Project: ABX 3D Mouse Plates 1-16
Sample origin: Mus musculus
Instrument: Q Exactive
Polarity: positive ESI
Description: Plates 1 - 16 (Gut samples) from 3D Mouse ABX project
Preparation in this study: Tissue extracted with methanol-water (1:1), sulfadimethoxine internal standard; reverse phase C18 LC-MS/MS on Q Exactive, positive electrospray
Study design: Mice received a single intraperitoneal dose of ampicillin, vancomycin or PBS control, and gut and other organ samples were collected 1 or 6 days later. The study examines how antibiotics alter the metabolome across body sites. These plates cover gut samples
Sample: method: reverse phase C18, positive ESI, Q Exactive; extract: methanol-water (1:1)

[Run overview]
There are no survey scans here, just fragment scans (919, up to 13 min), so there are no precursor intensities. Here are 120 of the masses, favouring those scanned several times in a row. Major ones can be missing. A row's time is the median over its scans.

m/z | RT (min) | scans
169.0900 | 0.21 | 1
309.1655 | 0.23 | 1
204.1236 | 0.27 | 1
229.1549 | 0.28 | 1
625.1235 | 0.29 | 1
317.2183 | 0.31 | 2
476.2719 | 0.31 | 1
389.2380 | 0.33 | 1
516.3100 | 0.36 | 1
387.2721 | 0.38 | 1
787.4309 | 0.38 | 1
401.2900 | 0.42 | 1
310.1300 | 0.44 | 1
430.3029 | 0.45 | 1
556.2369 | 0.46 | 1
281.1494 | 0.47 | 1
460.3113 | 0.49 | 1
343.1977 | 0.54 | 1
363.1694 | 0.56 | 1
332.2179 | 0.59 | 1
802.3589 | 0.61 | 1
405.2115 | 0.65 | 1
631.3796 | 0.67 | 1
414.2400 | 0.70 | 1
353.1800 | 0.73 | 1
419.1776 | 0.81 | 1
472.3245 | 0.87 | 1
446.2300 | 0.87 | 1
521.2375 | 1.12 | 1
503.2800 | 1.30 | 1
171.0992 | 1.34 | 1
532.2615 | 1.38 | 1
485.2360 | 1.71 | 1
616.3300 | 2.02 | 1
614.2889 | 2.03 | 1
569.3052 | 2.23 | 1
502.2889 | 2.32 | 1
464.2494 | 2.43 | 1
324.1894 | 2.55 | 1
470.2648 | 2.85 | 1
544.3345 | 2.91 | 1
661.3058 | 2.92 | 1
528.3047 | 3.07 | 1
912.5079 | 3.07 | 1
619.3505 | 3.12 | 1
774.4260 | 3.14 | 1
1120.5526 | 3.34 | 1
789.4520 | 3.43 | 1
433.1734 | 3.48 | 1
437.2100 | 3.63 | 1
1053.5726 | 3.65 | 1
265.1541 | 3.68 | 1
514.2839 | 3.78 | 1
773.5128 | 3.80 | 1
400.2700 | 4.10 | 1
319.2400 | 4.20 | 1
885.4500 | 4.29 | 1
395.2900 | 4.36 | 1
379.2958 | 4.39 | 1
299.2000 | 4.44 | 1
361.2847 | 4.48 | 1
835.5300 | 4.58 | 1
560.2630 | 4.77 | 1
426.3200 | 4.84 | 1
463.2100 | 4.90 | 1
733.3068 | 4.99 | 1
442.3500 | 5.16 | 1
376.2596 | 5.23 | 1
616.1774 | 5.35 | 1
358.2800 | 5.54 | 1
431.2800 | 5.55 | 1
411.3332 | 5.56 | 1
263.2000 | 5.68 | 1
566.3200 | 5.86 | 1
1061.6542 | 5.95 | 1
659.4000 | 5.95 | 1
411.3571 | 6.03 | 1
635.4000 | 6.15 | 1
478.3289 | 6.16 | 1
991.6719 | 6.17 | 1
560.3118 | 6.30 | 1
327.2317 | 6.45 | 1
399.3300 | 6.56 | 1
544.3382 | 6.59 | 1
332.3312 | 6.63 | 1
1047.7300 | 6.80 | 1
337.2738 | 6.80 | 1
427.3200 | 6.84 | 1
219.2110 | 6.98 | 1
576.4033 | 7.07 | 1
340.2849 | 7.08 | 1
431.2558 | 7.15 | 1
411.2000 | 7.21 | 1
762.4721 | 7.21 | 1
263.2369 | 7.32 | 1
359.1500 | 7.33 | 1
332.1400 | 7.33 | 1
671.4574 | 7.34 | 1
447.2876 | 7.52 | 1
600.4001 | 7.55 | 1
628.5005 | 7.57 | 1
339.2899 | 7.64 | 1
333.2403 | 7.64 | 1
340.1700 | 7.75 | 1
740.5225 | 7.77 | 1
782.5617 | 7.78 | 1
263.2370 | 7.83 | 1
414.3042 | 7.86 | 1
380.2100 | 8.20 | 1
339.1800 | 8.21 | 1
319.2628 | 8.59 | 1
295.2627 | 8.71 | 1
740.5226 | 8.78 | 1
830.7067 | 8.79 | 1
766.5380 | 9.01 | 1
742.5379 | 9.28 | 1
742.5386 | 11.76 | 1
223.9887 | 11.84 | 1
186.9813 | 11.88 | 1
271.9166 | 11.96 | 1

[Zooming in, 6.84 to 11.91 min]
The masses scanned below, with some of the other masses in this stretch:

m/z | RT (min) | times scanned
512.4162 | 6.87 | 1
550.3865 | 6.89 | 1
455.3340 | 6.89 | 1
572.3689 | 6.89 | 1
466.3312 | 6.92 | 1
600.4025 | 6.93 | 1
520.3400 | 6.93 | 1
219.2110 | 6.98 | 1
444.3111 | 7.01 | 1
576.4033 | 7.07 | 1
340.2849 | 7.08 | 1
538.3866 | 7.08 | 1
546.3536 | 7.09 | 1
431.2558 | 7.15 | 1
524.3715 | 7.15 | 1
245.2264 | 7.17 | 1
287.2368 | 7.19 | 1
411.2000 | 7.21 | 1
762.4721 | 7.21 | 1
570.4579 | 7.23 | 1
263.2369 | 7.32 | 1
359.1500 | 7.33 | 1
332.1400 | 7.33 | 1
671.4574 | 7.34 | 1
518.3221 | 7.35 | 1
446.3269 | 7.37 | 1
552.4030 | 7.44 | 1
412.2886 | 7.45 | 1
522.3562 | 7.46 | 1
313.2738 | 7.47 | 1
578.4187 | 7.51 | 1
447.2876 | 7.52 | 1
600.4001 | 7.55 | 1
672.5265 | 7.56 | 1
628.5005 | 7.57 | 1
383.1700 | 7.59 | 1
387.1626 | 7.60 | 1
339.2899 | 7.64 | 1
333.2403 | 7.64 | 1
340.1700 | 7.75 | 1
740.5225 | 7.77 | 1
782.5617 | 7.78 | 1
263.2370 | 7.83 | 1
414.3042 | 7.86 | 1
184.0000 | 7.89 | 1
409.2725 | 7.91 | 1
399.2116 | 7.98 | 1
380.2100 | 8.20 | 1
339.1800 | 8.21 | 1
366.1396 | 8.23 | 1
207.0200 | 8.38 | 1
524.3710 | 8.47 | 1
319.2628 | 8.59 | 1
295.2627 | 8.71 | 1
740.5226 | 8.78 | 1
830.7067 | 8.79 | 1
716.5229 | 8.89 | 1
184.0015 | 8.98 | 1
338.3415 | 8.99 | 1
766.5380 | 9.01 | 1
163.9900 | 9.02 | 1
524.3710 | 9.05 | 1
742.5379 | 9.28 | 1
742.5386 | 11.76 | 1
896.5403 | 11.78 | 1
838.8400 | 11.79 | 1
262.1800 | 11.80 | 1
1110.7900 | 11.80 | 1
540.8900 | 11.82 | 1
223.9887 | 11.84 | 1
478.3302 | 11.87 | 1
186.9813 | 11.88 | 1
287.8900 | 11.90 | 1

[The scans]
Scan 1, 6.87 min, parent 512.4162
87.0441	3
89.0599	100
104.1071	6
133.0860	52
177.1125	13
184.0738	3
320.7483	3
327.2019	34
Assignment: Likely formula C26H54O8 ([M+NH4]+, ion C26H58NO8+). Likely class: Organooxygen compounds.
Peaks: 89.0599 C4H9O2+; 133.0860 C6H13O3+; 177.1125 C8H17O4+; 327.2019 C14H31O8+

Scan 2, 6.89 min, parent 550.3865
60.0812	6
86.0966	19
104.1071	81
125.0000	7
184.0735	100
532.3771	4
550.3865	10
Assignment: Level 3: LPC 20:1 | C28H56NO7P | [M+H]+.
Peaks: 60.0812 C3H10N+; 86.0966 C5H12N+; 104.1071 C5H14NO+; 125.0000 C2H6O4P+; 184.0735 C5H15NO4P+; 532.3771 C28H55NO6P+ (loss of H2O); 550.3865 C28H57NO7P+ (precursor)

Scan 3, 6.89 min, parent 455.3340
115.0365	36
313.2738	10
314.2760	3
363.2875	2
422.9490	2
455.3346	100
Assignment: Likely formula C24H48O6 ([M+Na]+, ion C24H48NaO6+).
Peaks: 115.0365 C3H8NaO3+; 313.2738 C19H37O3+; 363.2875 C21H40NaO3+ (loss of C3H8O3); 455.3346 C24H48NaO6+ (precursor)

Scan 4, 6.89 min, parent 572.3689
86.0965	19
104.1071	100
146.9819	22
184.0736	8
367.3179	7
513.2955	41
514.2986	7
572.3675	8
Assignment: Appears at about the same time as scan 2, and the two masses fit one molecule, C28H56NO7P, as [M+H]+ there and [M+Na]+ here. So this ion is probably C28H56NNaO7P+.
Peaks: 86.0965 C5H12N+; 104.1071 C5H14NO+; 146.9819 C2H5NaO4P+; 367.3179 C21H44NaO3+; 513.2955 C25H47NaO7P+ (loss of C3H9N); 572.3675 C28H56NNaO7P+ (precursor)

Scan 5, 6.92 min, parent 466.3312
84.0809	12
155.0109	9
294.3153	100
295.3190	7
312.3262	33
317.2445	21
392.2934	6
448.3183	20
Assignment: Likely formula C23H48NO6P ([M+H]+, ion C23H49NO6P+). Likely class: Glycerophospholipids.
Peaks: 84.0809 C5H10N+; 155.0109 C3H8O5P+; 294.3153 C20H40N+; 312.3262 C20H42NO+; 392.2934 C20H43NO4P+ (loss of C3H6O2); 448.3183 C23H47NO5P+ (loss of H2O)

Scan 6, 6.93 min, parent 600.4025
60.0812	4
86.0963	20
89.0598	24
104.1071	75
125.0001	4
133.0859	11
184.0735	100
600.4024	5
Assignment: Lipid: LPC 24:4 (C32H58NO7P, [M+H]+).
Peaks: 86.0963 C5H12N+; 104.1071 C5H14NO+; 125.0001 C2H6O4P+; 184.0735 C5H15NO4P+; 600.4024 C32H59NO7P+ (precursor)

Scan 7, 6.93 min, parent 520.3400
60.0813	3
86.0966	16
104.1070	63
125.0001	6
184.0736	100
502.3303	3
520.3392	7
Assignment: Fragments are those of a lysophosphatidylcholine. Mass fits LPC 18:2, C26H50NO7P, as [M+H]+.
Peaks: 86.0966 C5H12N+; 104.1070 C5H14NO+; 125.0001 C2H6O4P+; 184.0736 C5H15NO4P+; 520.3392 C26H51NO7P+ (precursor)

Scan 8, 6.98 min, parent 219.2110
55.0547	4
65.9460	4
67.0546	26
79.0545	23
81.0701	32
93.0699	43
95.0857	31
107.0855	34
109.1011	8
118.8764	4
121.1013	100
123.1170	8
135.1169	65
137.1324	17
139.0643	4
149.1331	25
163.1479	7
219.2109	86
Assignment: Ion formula C16H27+; adduct and structure open.
Peaks: 67.0546 C5H7+; 79.0545 C6H7+; 81.0701 C6H9+; 93.0699 C7H9+; 95.0857 C7H11+; 107.0855 C8H11+; 109.1011 C8H13+; 121.1013 C9H13+ (loss of C7H14); 123.1170 C9H15+ (loss of C7H12); 135.1169 C10H15+ (loss of C6H12); 137.1324 C10H17+ (loss of C6H10); 149.1331 C11H17+ (loss of C5H10); 163.1479 C12H19+ (loss of C4H8); 219.2109 C16H27+ (precursor)

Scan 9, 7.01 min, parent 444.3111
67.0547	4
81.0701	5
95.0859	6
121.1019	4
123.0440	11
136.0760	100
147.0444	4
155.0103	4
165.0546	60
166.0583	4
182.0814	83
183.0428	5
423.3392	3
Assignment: Lipid FA 18:2 amide of tyrosine (C27H41NO4, [M+H]+), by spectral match.
Peaks: 81.0701 C6H9+; 95.0859 C7H11+; 121.1019 C9H13+; 123.0440 C7H7O2+; 136.0760 C8H10NO+; 147.0444 C9H7O2+; 165.0546 C9H9O3+; 182.0814 C9H12NO3+

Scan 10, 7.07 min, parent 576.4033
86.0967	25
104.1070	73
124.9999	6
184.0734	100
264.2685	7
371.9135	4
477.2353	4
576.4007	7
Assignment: Level 3: LPC 22:2 | C30H58NO7P | [M+H]+.
Peaks: 86.0967 C5H12N+; 104.1070 C5H14NO+; 124.9999 C2H6O4P+; 184.0734 C5H15NO4P+; 264.2685 C18H34N+; 576.4007 C30H59NO7P+ (precursor)

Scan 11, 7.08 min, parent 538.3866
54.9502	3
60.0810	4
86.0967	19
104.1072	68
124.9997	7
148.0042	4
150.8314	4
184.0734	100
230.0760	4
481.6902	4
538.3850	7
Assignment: Lipid: LPC 19:0 (C27H56NO7P, [M+H]+).
Peaks: 86.0967 C5H12N+; 104.1072 C5H14NO+; 124.9997 C2H6O4P+; 184.0734 C5H15NO4P+; 538.3850 C27H57NO7P+ (precursor)

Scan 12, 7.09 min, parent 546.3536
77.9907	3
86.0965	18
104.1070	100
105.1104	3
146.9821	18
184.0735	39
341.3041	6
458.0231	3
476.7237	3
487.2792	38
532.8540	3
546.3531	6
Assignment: Tentative composition C26H54NNaO7P+.
Peaks: 86.0965 C5H12N+; 104.1070 C5H14NO+; 146.9821 C2H5NaO4P+; 341.3041 C21H41O3+; 487.2792 C23H45NaO7P+ (loss of C3H9N); 546.3531 C26H54NNaO7P+ (precursor)

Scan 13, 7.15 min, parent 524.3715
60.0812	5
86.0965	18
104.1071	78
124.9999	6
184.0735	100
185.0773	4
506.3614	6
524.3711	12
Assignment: LPC 18:0, C26H54NO7P, [M+H]+; lysophosphatidylcholine by its class-specific fragments.
Peaks: 60.0812 C3H10N+; 86.0965 C5H12N+; 104.1071 C5H14NO+; 124.9999 C2H6O4P+; 184.0735 C5H15NO4P+; 506.3614 C26H53NO6P+ (loss of H2O); 524.3711 C26H55NO7P+ (precursor)

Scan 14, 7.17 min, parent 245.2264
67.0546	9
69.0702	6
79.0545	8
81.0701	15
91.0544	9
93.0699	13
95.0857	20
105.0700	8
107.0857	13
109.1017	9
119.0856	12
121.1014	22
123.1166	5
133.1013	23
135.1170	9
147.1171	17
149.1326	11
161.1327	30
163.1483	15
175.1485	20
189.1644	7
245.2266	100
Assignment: Ion formula C18H29+; adduct and structure open.
Peaks: 67.0546 C5H7+; 69.0702 C5H9+; 79.0545 C6H7+; 81.0701 C6H9+; 91.0544 C7H7+; 93.0699 C7H9+; 95.0857 C7H11+; 105.0700 C8H9+; 107.0857 C8H11+; 109.1017 C8H13+; 119.0856 C9H11+; 121.1014 C9H13+; 123.1166 C9H15+; 133.1013 C10H13+; 135.1170 C10H15+; 147.1171 C11H15+ (loss of C7H14); 149.1326 C11H17+ (loss of C7H12); 161.1327 C12H17+ (loss of C6H12); 163.1483 C12H19+ (loss of C6H10); 175.1485 C13H19+ (loss of C5H10); 189.1644 C14H21+ (loss of C4H8); 245.2266 C18H29+ (precursor)

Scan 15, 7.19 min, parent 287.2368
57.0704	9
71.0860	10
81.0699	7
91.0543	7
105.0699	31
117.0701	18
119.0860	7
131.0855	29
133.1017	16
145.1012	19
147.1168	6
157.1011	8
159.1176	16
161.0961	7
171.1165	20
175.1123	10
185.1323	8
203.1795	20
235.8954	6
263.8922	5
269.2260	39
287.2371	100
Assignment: Ion formula C20H31O+; adduct and structure open.
Peaks: 57.0704 C4H9+; 71.0860 C5H11+; 81.0699 C6H9+; 91.0543 C7H7+; 105.0699 C8H9+; 117.0701 C9H9+; 119.0860 C9H11+; 131.0855 C10H11+; 133.1017 C10H13+; 145.1012 C11H13+; 147.1168 C11H15+; 157.1011 C12H13+; 159.1176 C12H15+; 161.0961 C11H13O+; 171.1165 C13H15+; 175.1123 C12H15O+; 185.1323 C14H17+; 203.1795 C15H23+ (loss of C5H8O); 269.2260 C20H29+ (loss of H2O); 287.2371 C20H31O+ (precursor)

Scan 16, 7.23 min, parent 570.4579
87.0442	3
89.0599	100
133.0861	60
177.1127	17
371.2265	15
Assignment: Likely formula C29H60O9 ([M+NH4]+, ion C29H64NO9+). Likely class: Organooxygen compounds.
Peaks: 89.0599 C4H9O2+; 133.0861 C6H13O3+; 177.1127 C8H17O4+; 371.2265 C16H35O9+
Candidates for C29H60O9 [M+NH4]+, with the chance of each: 0.26 CCCCCCCCCCCC(C)OCCOCCOCCOCCOCCOCCOCCOCCO; 0.14 CCCCCCCCCCCCCOCCOCCOCCOCCOCCOCCOCCOCCO; 0.04 CCCCCCCCCCC(CC)OCCOCCOCCOCCOCCOCCOCCOCCO (in silico); 0.03 CCCCCCC(CCCCCC)OCCOCCOCCOCCOCCOCCOCCOCCO (in silico); 0.53 something else

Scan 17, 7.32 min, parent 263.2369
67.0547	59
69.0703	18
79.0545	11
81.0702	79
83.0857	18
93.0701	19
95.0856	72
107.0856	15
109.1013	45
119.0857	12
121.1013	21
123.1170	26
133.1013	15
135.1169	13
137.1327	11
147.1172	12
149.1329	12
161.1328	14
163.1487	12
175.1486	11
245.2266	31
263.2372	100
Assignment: Ion formula C18H31O+; adduct and structure open. Likely class: Fatty Acyls.
Peaks: 67.0547 C5H7+; 69.0703 C5H9+; 79.0545 C6H7+; 81.0702 C6H9+; 83.0857 C6H11+; 93.0701 C7H9+; 95.0856 C7H11+; 107.0856 C8H11+; 109.1013 C8H13+; 119.0857 C9H11+; 121.1013 C9H13+; 123.1170 C9H15+; 133.1013 C10H13+; 135.1169 C10H15+; 137.1327 C10H17+; 147.1172 C11H15+; 149.1329 C11H17+; 161.1328 C12H17+; 163.1487 C12H19+; 175.1486 C13H19+ (loss of C5H12O); 245.2266 C18H29+ (loss of H2O); 263.2372 C18H31O+ (precursor)

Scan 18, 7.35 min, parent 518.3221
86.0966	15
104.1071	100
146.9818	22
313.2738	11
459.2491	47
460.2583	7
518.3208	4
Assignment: [M+Na]+ of LPC 16:0, C24H50NO7P; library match, given at the level the spectrum supports.
Peaks: 86.0966 C5H12N+; 104.1071 C5H14NO+; 146.9818 C2H5NaO4P+; 313.2738 C19H37O3+; 459.2491 C21H41NaO7P+ (loss of C3H9N); 518.3208 C24H50NNaO7P+ (precursor)

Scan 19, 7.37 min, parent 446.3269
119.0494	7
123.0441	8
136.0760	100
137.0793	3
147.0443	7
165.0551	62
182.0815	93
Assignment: Ion formula C27H44NO4+; adduct and structure open. Likely class: Carboxylic acids and derivatives.
Peaks: 119.0494 C8H7O+; 123.0441 C7H7O2+; 136.0760 C8H10NO+; 147.0443 C9H7O2+; 165.0551 C9H9O3+; 182.0815 C9H12NO3+

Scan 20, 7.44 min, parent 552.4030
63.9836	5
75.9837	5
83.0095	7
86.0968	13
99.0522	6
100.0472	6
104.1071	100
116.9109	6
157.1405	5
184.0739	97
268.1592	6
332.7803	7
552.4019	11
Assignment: LPC 20:0, C28H58NO7P, [M+H]+; lysophosphatidylcholine by its class-specific fragments.
Peaks: 86.0968 C5H12N+; 104.1071 C5H14NO+; 184.0739 C5H15NO4P+; 552.4019 C28H59NO7P+ (precursor)

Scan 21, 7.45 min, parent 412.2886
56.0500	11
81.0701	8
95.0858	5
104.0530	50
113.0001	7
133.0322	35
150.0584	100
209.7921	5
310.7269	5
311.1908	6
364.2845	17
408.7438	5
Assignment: Likely formula C23H41NO3S ([M+H]+, ion C23H42NO3S+). Likely class: Carboxylic acids and derivatives.
Peaks: 56.0500 C3H6N+; 81.0701 C6H9+; 95.0858 C7H11+; 104.0530 C4H10NS+; 133.0322 C5H9O2S+; 150.0584 C5H12NO2S+; 364.2845 C22H38NO3+ (loss of CH4S)

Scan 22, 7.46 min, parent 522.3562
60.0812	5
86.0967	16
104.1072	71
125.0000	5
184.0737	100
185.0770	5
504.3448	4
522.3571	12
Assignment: [M+H]+ of LPC 18:1, C26H52NO7P (rule-based lipid annotation).
Peaks: 60.0812 C3H10N+; 86.0967 C5H12N+; 104.1072 C5H14NO+; 125.0000 C2H6O4P+; 184.0737 C5H15NO4P+; 522.3571 C26H53NO7P+ (precursor)

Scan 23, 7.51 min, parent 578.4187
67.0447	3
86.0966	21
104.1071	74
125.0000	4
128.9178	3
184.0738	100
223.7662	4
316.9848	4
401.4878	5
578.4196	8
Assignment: lysophosphatidylcholine; LPC 22:1; C30H60NO7P; [M+H]+.
Peaks: 86.0966 C5H12N+; 104.1071 C5H14NO+; 184.0738 C5H15NO4P+; 578.4196 C30H61NO7P+ (precursor)

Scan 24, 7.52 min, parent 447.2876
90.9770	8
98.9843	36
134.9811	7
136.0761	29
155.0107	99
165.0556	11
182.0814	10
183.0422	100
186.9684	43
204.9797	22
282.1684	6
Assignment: Ion formula C28H40NaO3+; adduct and structure open. This ion alone may not settle the call.
Peaks: 165.0556 C9H9O3+; 183.0422 C10H8NaO2+

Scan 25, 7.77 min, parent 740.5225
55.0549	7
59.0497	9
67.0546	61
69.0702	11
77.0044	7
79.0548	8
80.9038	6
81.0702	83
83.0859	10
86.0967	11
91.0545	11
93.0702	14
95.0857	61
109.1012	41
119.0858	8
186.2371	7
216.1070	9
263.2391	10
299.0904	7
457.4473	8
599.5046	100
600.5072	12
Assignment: Lipid: PE 36:4 (C41H74NO8P, [M+H]+). Only the total of carbons and double bonds is known.
Peaks: 55.0549 C4H7+; 59.0497 C3H7O+; 67.0546 C5H7+; 69.0702 C5H9+; 79.0548 C6H7+; 81.0702 C6H9+; 83.0859 C6H11+; 91.0545 C7H7+; 93.0702 C7H9+; 95.0857 C7H11+; 109.1012 C8H13+; 119.0858 C9H11+; 299.0904 C10H20O8P+; 599.5046 C39H67O4+

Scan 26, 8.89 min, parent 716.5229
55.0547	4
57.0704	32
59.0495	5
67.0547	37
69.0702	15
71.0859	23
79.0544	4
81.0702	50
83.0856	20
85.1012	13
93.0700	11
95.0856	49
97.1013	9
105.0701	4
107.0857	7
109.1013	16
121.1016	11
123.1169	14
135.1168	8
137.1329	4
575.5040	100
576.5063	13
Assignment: Fragments are those of a phosphatidylethanolamine. Mass fits PE 34:2, C39H74NO8P, as [M+H]+.
Peaks: 55.0547 C4H7+; 57.0704 C4H9+; 59.0495 C3H7O+; 67.0547 C5H7+; 69.0702 C5H9+; 71.0859 C5H11+; 79.0544 C6H7+; 81.0702 C6H9+; 83.0856 C6H11+; 85.1012 C6H13+; 93.0700 C7H9+; 95.0856 C7H11+; 97.1013 C7H13+; 107.0857 C8H11+; 109.1013 C8H13+; 121.1016 C9H13+; 123.1169 C9H15+; 135.1168 C10H15+; 137.1329 C10H17+; 575.5040 C37H67O4+

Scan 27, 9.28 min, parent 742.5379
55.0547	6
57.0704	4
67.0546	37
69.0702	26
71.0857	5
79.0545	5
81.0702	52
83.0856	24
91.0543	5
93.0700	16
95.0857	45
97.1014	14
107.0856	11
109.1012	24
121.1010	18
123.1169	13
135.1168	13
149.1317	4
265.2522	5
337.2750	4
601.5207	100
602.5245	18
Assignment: phosphatidylethanolamine; PE 36:3; C41H76NO8P; [M+H]+.
Peaks: 55.0547 C4H7+; 57.0704 C4H9+; 67.0546 C5H7+; 69.0702 C5H9+; 71.0857 C5H11+; 79.0545 C6H7+; 81.0702 C6H9+; 83.0856 C6H11+; 91.0543 C7H7+; 93.0700 C7H9+; 95.0857 C7H11+; 97.1014 C7H13+; 107.0856 C8H11+; 109.1012 C8H13+; 121.1010 C9H13+; 123.1169 C9H15+; 135.1168 C10H15+; 265.2522 C18H33O+; 337.2750 C21H37O3+; 601.5207 C39H69O4+

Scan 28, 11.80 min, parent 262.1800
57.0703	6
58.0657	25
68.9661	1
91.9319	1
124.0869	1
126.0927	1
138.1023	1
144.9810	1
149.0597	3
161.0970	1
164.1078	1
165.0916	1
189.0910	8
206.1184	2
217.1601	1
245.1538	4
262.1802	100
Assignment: Ion formula C16H24NO2+; adduct and structure open.
Peaks: 57.0703 C4H9+; 58.0657 C3H8N+; 149.0597 C9H9O2+; 164.1078 C10H14NO+ (loss of C6H10O); 165.0916 C10H13O2+ (loss of C6H11N); 189.0910 C12H13O2+ (loss of C4H11N); 206.1184 C12H16NO2+ (loss of C4H8); 245.1538 C16H21O2+ (loss of NH3); 262.1802 C16H24NO2+ (precursor)

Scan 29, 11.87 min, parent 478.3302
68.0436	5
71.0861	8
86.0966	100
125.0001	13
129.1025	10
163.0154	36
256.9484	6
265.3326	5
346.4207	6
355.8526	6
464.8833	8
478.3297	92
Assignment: Ion formula C24H49NO6P+; adduct and structure open. Likely class: Glycerophospholipids.
Peaks: 71.0861 C5H11+; 86.0966 C5H12N+; 125.0001 C2H6O4P+; 163.0154 C5H8O4P+; 478.3297 C24H49NO6P+ (precursor)

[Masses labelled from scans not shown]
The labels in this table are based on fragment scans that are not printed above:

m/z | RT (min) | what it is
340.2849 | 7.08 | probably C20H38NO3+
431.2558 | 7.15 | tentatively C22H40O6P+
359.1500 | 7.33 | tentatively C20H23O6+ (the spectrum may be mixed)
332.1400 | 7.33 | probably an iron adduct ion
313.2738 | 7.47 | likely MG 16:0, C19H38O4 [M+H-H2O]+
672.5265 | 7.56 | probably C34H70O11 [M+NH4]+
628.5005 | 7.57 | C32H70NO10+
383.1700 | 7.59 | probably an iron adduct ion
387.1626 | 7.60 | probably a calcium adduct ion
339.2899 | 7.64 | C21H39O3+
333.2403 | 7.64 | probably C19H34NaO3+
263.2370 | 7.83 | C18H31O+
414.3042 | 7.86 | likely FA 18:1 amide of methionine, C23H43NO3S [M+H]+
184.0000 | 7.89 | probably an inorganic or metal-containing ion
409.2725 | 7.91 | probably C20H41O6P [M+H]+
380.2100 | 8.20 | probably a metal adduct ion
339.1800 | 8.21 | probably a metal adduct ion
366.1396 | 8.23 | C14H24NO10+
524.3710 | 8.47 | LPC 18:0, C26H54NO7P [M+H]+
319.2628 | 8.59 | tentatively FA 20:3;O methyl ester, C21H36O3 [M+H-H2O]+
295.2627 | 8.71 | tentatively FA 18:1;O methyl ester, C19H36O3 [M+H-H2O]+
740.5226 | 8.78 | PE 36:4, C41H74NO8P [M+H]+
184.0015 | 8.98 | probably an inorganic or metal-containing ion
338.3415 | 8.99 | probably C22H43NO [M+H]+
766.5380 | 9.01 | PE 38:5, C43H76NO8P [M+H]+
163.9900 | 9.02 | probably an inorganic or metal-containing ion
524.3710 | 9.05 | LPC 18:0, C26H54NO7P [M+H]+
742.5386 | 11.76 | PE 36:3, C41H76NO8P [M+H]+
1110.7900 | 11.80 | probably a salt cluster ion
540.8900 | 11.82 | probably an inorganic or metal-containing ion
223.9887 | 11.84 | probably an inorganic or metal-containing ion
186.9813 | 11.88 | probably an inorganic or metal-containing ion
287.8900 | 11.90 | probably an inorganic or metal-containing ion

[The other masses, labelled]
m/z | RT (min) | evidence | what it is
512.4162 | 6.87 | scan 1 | probably C26H54O8 [M+NH4]+
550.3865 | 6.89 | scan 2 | LPC 20:1, C28H56NO7P [M+H]+
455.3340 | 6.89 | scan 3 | probably C24H48O6 [M+Na]+
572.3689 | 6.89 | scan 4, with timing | probably [M+Na]+ of the molecule that gives 550.3865 (LPC 20:1)
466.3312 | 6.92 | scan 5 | probably C23H48NO6P [M+H]+
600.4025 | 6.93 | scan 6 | LPC 24:4, C32H58NO7P [M+H]+
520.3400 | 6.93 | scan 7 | LPC 18:2, C26H50NO7P [M+H]+
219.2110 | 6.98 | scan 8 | C16H27+
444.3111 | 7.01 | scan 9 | putatively FA 18:2 amide of tyrosine, C27H41NO4 [M+H]+
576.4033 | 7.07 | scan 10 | LPC 22:2, C30H58NO7P [M+H]+
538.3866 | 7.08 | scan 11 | LPC 19:0, C27H56NO7P [M+H]+
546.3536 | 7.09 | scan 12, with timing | probably [M+Na]+ of the molecule that gives 524.3715 (LPC 18:0)
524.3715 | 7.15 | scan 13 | LPC 18:0, C26H54NO7P [M+H]+
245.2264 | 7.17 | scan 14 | C18H29+
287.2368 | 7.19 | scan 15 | C20H31O+
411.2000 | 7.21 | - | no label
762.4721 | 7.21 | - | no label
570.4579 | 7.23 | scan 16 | probably C29H60O9 [M+NH4]+
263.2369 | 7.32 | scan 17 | C18H31O+
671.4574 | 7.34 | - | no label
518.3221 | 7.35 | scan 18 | putatively LPC 16:0, C24H50NO7P [M+Na]+
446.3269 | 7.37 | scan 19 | C27H44NO4+
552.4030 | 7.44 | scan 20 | LPC 20:0, C28H58NO7P [M+H]+
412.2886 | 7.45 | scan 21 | probably C23H41NO3S [M+H]+
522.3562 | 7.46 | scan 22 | LPC 18:1, C26H52NO7P [M+H]+
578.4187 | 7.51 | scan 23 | LPC 22:1, C30H60NO7P [M+H]+
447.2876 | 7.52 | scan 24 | probably C28H40NaO3+
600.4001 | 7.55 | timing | probably [M+Na]+ of the molecule that gives 578.4187 (LPC 22:1)
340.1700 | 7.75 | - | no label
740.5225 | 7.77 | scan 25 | PE 36:4, C41H74NO8P [M+H]+
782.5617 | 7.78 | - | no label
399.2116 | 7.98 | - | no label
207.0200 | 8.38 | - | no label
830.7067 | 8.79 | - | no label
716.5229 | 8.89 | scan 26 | PE 34:2, C39H74NO8P [M+H]+
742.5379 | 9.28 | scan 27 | PE 36:3, C41H76NO8P [M+H]+
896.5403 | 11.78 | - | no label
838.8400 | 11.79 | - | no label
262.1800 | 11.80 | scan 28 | C16H24NO2+
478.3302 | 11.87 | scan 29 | C24H49NO6P+

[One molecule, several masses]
- At 6.89 min, 2 masses probably come from one molecule, LPC 20:1 (C28H56NO7P): 550.3865 [M+H]+ and 572.3689 [M+Na]+.
- At 7.15 min, 2 masses probably come from one molecule, LPC 18:0 (C26H54NO7P): 524.3715 [M+H]+ and 546.3536 [M+Na]+.
- At 7.51 min, 2 masses probably come from one molecule, LPC 22:1 (C30H60NO7P): 578.4187 [M+H]+ and 600.4001 [M+Na]+.